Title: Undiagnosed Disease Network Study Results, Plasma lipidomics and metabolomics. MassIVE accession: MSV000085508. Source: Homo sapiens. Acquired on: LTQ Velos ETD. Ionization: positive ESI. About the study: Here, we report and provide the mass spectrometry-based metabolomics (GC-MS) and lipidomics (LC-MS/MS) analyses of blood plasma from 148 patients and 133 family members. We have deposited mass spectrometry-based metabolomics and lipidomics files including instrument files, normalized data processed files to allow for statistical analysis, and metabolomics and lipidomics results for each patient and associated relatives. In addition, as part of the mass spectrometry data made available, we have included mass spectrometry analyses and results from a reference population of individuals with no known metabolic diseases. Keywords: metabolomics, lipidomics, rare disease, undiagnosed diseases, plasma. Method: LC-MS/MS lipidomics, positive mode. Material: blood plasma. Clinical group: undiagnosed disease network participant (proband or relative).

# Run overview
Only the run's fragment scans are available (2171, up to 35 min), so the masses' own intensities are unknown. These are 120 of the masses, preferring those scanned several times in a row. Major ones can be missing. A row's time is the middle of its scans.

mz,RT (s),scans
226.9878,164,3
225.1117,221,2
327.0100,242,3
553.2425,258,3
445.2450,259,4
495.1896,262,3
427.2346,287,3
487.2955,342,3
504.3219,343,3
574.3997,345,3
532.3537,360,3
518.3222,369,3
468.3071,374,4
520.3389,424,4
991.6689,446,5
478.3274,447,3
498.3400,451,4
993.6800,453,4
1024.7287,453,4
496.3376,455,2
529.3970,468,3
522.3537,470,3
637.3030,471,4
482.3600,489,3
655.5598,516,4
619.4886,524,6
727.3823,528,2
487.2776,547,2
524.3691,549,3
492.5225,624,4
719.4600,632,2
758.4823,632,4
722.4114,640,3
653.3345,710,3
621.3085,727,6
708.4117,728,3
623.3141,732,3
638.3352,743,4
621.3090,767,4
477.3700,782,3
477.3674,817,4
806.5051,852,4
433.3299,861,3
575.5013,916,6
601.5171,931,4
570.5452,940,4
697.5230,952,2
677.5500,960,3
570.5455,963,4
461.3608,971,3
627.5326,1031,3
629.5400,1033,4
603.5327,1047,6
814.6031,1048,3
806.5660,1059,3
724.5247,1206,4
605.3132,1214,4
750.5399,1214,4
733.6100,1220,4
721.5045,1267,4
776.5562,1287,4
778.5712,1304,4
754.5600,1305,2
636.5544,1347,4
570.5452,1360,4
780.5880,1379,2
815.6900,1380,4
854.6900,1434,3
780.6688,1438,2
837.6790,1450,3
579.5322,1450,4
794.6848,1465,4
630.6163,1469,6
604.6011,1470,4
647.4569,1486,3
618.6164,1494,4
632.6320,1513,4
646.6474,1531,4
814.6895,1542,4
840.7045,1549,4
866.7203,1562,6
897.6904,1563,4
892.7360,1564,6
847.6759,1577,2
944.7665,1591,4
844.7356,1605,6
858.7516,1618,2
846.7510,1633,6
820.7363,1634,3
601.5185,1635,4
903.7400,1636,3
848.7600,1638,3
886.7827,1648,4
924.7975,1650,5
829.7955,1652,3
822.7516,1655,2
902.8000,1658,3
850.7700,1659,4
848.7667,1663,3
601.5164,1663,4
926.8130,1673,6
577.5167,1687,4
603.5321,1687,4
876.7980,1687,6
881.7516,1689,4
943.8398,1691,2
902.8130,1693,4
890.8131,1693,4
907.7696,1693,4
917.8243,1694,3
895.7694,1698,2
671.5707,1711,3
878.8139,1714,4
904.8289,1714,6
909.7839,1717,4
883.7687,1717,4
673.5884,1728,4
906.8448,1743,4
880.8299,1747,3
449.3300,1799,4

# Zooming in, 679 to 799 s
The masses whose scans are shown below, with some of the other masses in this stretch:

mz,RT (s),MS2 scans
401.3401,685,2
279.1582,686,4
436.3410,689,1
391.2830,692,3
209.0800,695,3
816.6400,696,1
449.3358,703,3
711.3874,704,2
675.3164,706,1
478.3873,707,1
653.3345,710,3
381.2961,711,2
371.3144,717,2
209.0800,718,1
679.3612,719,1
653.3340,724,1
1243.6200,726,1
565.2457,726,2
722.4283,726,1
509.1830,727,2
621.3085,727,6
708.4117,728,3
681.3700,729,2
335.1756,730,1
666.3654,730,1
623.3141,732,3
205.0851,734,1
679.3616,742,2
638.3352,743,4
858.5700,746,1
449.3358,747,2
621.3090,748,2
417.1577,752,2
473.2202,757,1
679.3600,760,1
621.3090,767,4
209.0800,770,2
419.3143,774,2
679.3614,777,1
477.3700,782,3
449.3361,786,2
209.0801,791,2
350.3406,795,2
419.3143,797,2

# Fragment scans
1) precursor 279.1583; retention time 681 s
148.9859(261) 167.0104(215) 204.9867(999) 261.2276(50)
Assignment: Composition C16H23O4+; not identified further. This scan alone may not settle the call. Some main peaks are unassigned, so the spectrum may be mixed.

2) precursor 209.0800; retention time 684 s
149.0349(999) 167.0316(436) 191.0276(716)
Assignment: Tentative composition C11H13O4+. This scan alone may not settle the call. Some main peaks are unassigned, so the spectrum may be mixed.

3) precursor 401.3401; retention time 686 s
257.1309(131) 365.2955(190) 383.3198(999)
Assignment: Composition C27H45O2+; not identified further. This scan alone may not settle the call. Some main peaks are unassigned, so the spectrum may be mixed.

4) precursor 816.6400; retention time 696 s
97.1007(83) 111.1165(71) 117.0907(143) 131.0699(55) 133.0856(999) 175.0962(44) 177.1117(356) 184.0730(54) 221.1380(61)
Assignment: Ion C42H90NO13+, likely [M+NH4]+ of C42H86O13; structure open. (p = 0.93). Class: Organooxygen compounds.
Peaks:
  221.1380: C10H21O5+
  177.1117: C8H17O4+
  175.0962: C8H15O4+
  133.0856: C6H13O3+
  131.0699: C6H11O3+
  117.0907: C6H13O2+
  111.1165: C8H15+
  97.1007: C7H13+
Ranked candidates for C42H86O13 [M+NH4]+:
  CCCCCCCCCCCCCCCCCCOCCOCCOCCOCCOCCOCCOCCOCCOCCOCCOCCOCCO (0.49)
  other (0.51)

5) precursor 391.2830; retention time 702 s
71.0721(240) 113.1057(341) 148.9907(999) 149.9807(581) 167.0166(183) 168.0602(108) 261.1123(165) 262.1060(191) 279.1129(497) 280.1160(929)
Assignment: Tentative composition C24H39O4+. This scan alone may not settle the call. Some main peaks are unassigned, so the spectrum may be mixed.

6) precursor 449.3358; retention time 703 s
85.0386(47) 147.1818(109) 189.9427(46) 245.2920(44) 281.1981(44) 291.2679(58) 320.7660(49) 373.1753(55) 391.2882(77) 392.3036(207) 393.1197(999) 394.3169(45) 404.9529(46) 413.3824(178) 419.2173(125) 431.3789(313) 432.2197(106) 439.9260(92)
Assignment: Tentative composition C26H45N2O4+. This scan alone may not settle the call. Some main peaks are unassigned, so the spectrum may be mixed.

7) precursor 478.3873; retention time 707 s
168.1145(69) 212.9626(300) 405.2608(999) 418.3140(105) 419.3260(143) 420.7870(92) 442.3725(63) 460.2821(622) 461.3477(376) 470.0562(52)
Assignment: Tentative composition C29H52NO4+. This scan alone may not settle the call. Some main peaks are unassigned, so the spectrum may be mixed.

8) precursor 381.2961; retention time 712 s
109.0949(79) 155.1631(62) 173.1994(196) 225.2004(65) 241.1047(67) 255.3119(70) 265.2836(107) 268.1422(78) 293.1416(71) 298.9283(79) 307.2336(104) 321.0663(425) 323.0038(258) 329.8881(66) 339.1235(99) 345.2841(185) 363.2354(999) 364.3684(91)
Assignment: Tentative composition C21H42NaO4+. This ion alone may not settle the call. Some main peaks are unassigned, so the spectrum may be mixed.

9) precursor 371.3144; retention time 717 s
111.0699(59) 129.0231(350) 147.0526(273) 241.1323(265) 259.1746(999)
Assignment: Composition C22H43O4+; not identified further. This scan alone may not settle the call. Some main peaks are unassigned, so the spectrum may be mixed.

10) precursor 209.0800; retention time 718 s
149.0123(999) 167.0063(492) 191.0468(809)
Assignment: Tentative composition C11H13O4+. This scan alone may not settle the call. Some main peaks are unassigned, so the spectrum may be mixed.

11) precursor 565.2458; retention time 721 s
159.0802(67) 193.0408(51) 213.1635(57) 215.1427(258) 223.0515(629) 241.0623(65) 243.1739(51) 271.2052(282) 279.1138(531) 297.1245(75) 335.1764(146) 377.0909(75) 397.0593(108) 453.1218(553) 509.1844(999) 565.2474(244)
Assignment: Tentative composition C29H43O7P2+. (p = 0.58).
Peaks:
  565.2474: precursor
  509.1844: C25H35O7P2+
  453.1218: C21H27O7P2+
  397.0593: C17H19O7P2+
  377.0909: C15H23O7P2+
  335.1764: C19H28O3P+
  297.1245: C15H22O4P+
  279.1138: C15H20O3P+
  271.2052: C19H27O+
  243.1739: C17H23O+
  241.0623: C11H14O4P+
  223.0515: C11H12O3P+
  215.1427: C15H19O+
  213.1635: C16H21+
  159.0802: C11H11O+

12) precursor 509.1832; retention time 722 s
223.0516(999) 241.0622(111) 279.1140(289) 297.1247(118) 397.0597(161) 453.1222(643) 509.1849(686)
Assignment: Reads as metal adduct ion. (p = 0.66)

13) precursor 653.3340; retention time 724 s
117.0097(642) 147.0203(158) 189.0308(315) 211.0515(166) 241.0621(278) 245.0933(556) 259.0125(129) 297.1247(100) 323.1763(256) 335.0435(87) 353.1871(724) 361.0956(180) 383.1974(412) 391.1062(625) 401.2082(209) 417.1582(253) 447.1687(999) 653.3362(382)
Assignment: Tentative composition C34H55O8P2+. (p = 0.57).
Peaks:
  653.3362: precursor
  447.1687: C20H33O7P2+
  417.1582: C19H31O6P2+
  391.1062: C16H25O7P2+
  383.1974: C20H32O5P+
  361.0956: C15H23O6P2+
  353.1871: C19H30O4P+
  335.0435: C12H17O7P2+
  323.1763: C18H28O3P+
  297.1247: C15H22O4P+
  259.0125: C6H13O7P2+
  245.0933: C11H18O4P+
  241.0621: C11H14O4P+
  211.0515: C10H12O3P+
  189.0308: C7H10O4P+
  147.0203: C5H8O3P+

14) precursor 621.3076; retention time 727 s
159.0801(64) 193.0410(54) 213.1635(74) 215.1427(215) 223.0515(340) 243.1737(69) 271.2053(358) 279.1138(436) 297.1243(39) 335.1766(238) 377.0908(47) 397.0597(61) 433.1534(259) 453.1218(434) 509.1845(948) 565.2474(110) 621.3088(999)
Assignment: Ion C33H51O7P2+, likely [M+H]+ of C33H50O7P2; structure open. (p = 0.96). Class: Benzene and substituted derivatives.
Peaks:
  621.3088: precursor
  565.2474: C29H43O7P2+
  509.1845: C25H35O7P2+
  453.1218: C21H27O7P2+
  433.1534: C19H31O7P2+
  397.0597: C17H19O7P2+
  377.0908: C15H23O7P2+
  335.1766: C19H28O3P+
  297.1243: C15H22O4P+
  279.1138: C15H20O3P+
  271.2053: C19H27O+
  243.1737: C17H23O+
  223.0515: C11H12O3P+
  215.1427: C15H19O+
  213.1635: C16H21+
  159.0801: C11H11O+

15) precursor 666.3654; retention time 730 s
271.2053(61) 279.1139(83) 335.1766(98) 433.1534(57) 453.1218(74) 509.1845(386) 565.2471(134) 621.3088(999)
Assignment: Losses from the precursor: C2H7N to 621.3088. Candidate ion formulas, none certain: C35H58NO7P2+, score 0.46; C29H57NNaO14+, score 0.09.

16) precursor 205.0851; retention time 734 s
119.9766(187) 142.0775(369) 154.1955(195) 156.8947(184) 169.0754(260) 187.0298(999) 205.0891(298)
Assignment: Tentative composition C12H13O3+. This scan alone may not settle the call.

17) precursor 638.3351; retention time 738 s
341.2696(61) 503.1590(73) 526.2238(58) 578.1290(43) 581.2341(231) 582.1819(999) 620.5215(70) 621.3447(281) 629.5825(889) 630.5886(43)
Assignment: Tentative composition C33H54NO7P2+. This ion alone may not settle the call. Some main peaks are unassigned, so the spectrum may be mixed.

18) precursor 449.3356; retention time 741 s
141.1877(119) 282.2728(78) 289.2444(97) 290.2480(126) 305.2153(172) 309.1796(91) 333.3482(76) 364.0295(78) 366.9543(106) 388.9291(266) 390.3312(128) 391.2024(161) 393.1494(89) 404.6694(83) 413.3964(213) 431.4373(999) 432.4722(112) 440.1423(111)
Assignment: Tentative composition C26H45N2O4+. This scan alone may not settle the call. Some main peaks are unassigned, so the spectrum may be mixed.

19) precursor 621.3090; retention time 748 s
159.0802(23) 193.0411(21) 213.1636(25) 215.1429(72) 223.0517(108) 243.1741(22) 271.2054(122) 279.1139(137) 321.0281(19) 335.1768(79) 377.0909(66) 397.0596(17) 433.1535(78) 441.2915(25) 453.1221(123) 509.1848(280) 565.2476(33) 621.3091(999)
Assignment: Ion C33H51O7P2+, likely [M+H]+ of C33H50O7P2; structure open. (p = 0.96). Class: Benzene and substituted derivatives.
Peaks:
  621.3091: precursor
  565.2476: C29H43O7P2+
  509.1848: C25H35O7P2+
  453.1221: C21H27O7P2+
  433.1535: C19H31O7P2+
  397.0596: C17H19O7P2+
  377.0909: C15H23O7P2+
  335.1768: C19H28O3P+
  321.0281: C11H15O7P2+
  279.1139: C15H20O3P+
  271.2054: C19H27O+
  243.1741: C17H23O+
  223.0517: C11H12O3P+
  215.1429: C15H19O+
  213.1636: C16H21+
  159.0802: C11H11O+

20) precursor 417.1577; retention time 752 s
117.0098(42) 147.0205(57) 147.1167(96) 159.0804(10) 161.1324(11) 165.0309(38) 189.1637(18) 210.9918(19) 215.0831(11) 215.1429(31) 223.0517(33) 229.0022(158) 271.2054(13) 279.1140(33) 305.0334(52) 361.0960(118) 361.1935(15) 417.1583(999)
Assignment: Ion C19H31O6P2+, likely [M+H]+ of C19H30O6P2; structure open. (p = 0.81).
Peaks:
  417.1583: precursor
  361.0960: C15H23O6P2+
  305.0334: C11H15O6P2+
  279.1140: C15H20O3P+
  229.0022: C5H11O6P2+
  223.0517: C11H12O3P+
  215.1429: C15H19O+
  215.0831: C10H16O3P+
  210.9918: C5H9O5P2+
  189.1637: C14H21+
  161.1324: C12H17+
  159.0804: C11H11O+
  147.1167: C11H15+
  147.0205: C5H8O3P+
Ranked candidates for C19H30O6P2 [M+H]+:
  CC(C)(C)c1ccc(OP2OCC3(COP(O)OC3)CO2)c(C(C)(C)C)c1 (0.55)
  other (0.45)

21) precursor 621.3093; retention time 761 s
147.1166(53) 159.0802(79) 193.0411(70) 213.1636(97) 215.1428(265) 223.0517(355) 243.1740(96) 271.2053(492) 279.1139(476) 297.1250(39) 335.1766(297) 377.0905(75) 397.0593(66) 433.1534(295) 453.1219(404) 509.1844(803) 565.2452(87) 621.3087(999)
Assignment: Ion C33H51O7P2+, likely [M+H]+ of C33H50O7P2; structure open. (p = 0.96). Class: Benzene and substituted derivatives.
Peaks:
  621.3087: precursor
  565.2452: C29H43O7P2+
  509.1844: C25H35O7P2+
  453.1219: C21H27O7P2+
  433.1534: C19H31O7P2+
  397.0593: C17H19O7P2+
  377.0905: C15H23O7P2+
  335.1766: C19H28O3P+
  297.1250: C15H22O4P+
  279.1139: C15H20O3P+
  271.2053: C19H27O+
  243.1740: C17H23O+
  223.0517: C11H12O3P+
  215.1428: C15H19O+
  213.1636: C16H21+
  159.0802: C11H11O+
  147.1166: C11H15+

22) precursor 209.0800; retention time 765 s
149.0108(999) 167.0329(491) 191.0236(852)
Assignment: Likely calcium adduct ion: CaC5H17N2O4+. (p = 0.74)

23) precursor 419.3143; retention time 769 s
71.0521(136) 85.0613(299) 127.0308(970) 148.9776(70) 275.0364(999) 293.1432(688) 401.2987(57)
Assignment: Composition C26H43O4+; not identified further. This scan alone may not settle the call. Some main peaks are unassigned, so the spectrum may be mixed.

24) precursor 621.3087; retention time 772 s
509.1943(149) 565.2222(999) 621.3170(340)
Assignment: Composition C33H51O7P2+; not identified further. This scan alone may not settle the call. Some main peaks are unassigned, so the spectrum may be mixed.

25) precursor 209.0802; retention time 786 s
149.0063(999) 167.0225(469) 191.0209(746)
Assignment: Likely calcium adduct ion: CaC5H17N2O4+. (p = 0.75)

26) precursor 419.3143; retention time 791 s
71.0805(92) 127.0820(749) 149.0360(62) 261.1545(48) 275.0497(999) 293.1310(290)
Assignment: Composition C26H43O4+; not identified further. This scan alone may not settle the call. Some main peaks are unassigned, so the spectrum may be mixed.

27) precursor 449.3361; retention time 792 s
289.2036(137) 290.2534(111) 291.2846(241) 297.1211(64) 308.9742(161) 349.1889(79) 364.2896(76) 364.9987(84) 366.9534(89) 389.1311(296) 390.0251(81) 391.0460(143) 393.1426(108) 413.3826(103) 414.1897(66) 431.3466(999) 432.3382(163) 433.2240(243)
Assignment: Tentative composition C26H45N2O4+. This scan alone may not settle the call. Some main peaks are unassigned, so the spectrum may be mixed.

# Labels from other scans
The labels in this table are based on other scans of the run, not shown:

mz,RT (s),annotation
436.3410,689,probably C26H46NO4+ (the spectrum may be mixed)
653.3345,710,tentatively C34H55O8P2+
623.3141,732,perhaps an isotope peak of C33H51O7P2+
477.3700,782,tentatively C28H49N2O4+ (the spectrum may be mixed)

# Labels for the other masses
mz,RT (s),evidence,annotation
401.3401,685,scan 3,probably C27H45O2+ (the spectrum may be mixed)
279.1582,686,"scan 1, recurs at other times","probably C16H23O4+ (the spectrum may be mixed) (perhaps background, or a peak's tail)"
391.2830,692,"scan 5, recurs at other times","tentatively C24H39O4+ (the spectrum may be mixed) (perhaps background, or a peak's tail)"
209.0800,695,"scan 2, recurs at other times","tentatively C11H13O4+ (the spectrum may be mixed) (perhaps background, or a peak's tail)"
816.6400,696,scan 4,probably C42H86O13 [M+NH4]+
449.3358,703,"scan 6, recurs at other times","tentatively C26H45N2O4+ (the spectrum may be mixed) (perhaps background, or a peak's tail)"
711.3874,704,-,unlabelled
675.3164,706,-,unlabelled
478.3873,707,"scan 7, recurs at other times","tentatively C29H52NO4+ (the spectrum may be mixed) (perhaps background, or a peak's tail)"
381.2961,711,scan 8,tentatively C21H42NaO4+ (the spectrum may be mixed)
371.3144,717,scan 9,probably C22H43O4+ (the spectrum may be mixed)
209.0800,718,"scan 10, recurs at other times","tentatively C11H13O4+ (the spectrum may be mixed) (perhaps background, or a peak's tail)"
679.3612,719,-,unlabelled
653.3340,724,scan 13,tentatively C34H55O8P2+
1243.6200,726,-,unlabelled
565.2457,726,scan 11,tentatively C29H43O7P2+
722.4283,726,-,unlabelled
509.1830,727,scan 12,probably a metal adduct ion
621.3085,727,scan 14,probably C33H50O7P2 [M+H]+
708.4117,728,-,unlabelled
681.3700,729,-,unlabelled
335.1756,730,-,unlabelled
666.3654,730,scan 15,unlabelled
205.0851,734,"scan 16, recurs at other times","tentatively C12H13O3+ (perhaps background, or a peak's tail)"
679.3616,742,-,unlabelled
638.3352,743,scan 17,tentatively C33H54NO7P2+ (the spectrum may be mixed)
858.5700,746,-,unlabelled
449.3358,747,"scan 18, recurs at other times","tentatively C26H45N2O4+ (the spectrum may be mixed) (perhaps background, or a peak's tail)"
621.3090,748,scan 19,probably C33H50O7P2 [M+H]+
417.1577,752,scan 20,probably C19H30O6P2 [M+H]+
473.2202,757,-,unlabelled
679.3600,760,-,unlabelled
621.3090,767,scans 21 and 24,probably C33H50O7P2 [M+H]+
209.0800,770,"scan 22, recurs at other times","probably a calcium adduct ion (perhaps background, or a peak's tail)"
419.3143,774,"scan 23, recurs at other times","probably C26H43O4+ (the spectrum may be mixed) (perhaps background, or a peak's tail)"
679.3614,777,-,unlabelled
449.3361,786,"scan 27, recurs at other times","tentatively C26H45N2O4+ (the spectrum may be mixed) (perhaps background, or a peak's tail)"
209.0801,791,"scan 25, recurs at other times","probably a calcium adduct ion (perhaps background, or a peak's tail)"
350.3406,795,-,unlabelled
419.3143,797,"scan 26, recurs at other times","probably C26H43O4+ (the spectrum may be mixed) (perhaps background, or a peak's tail)"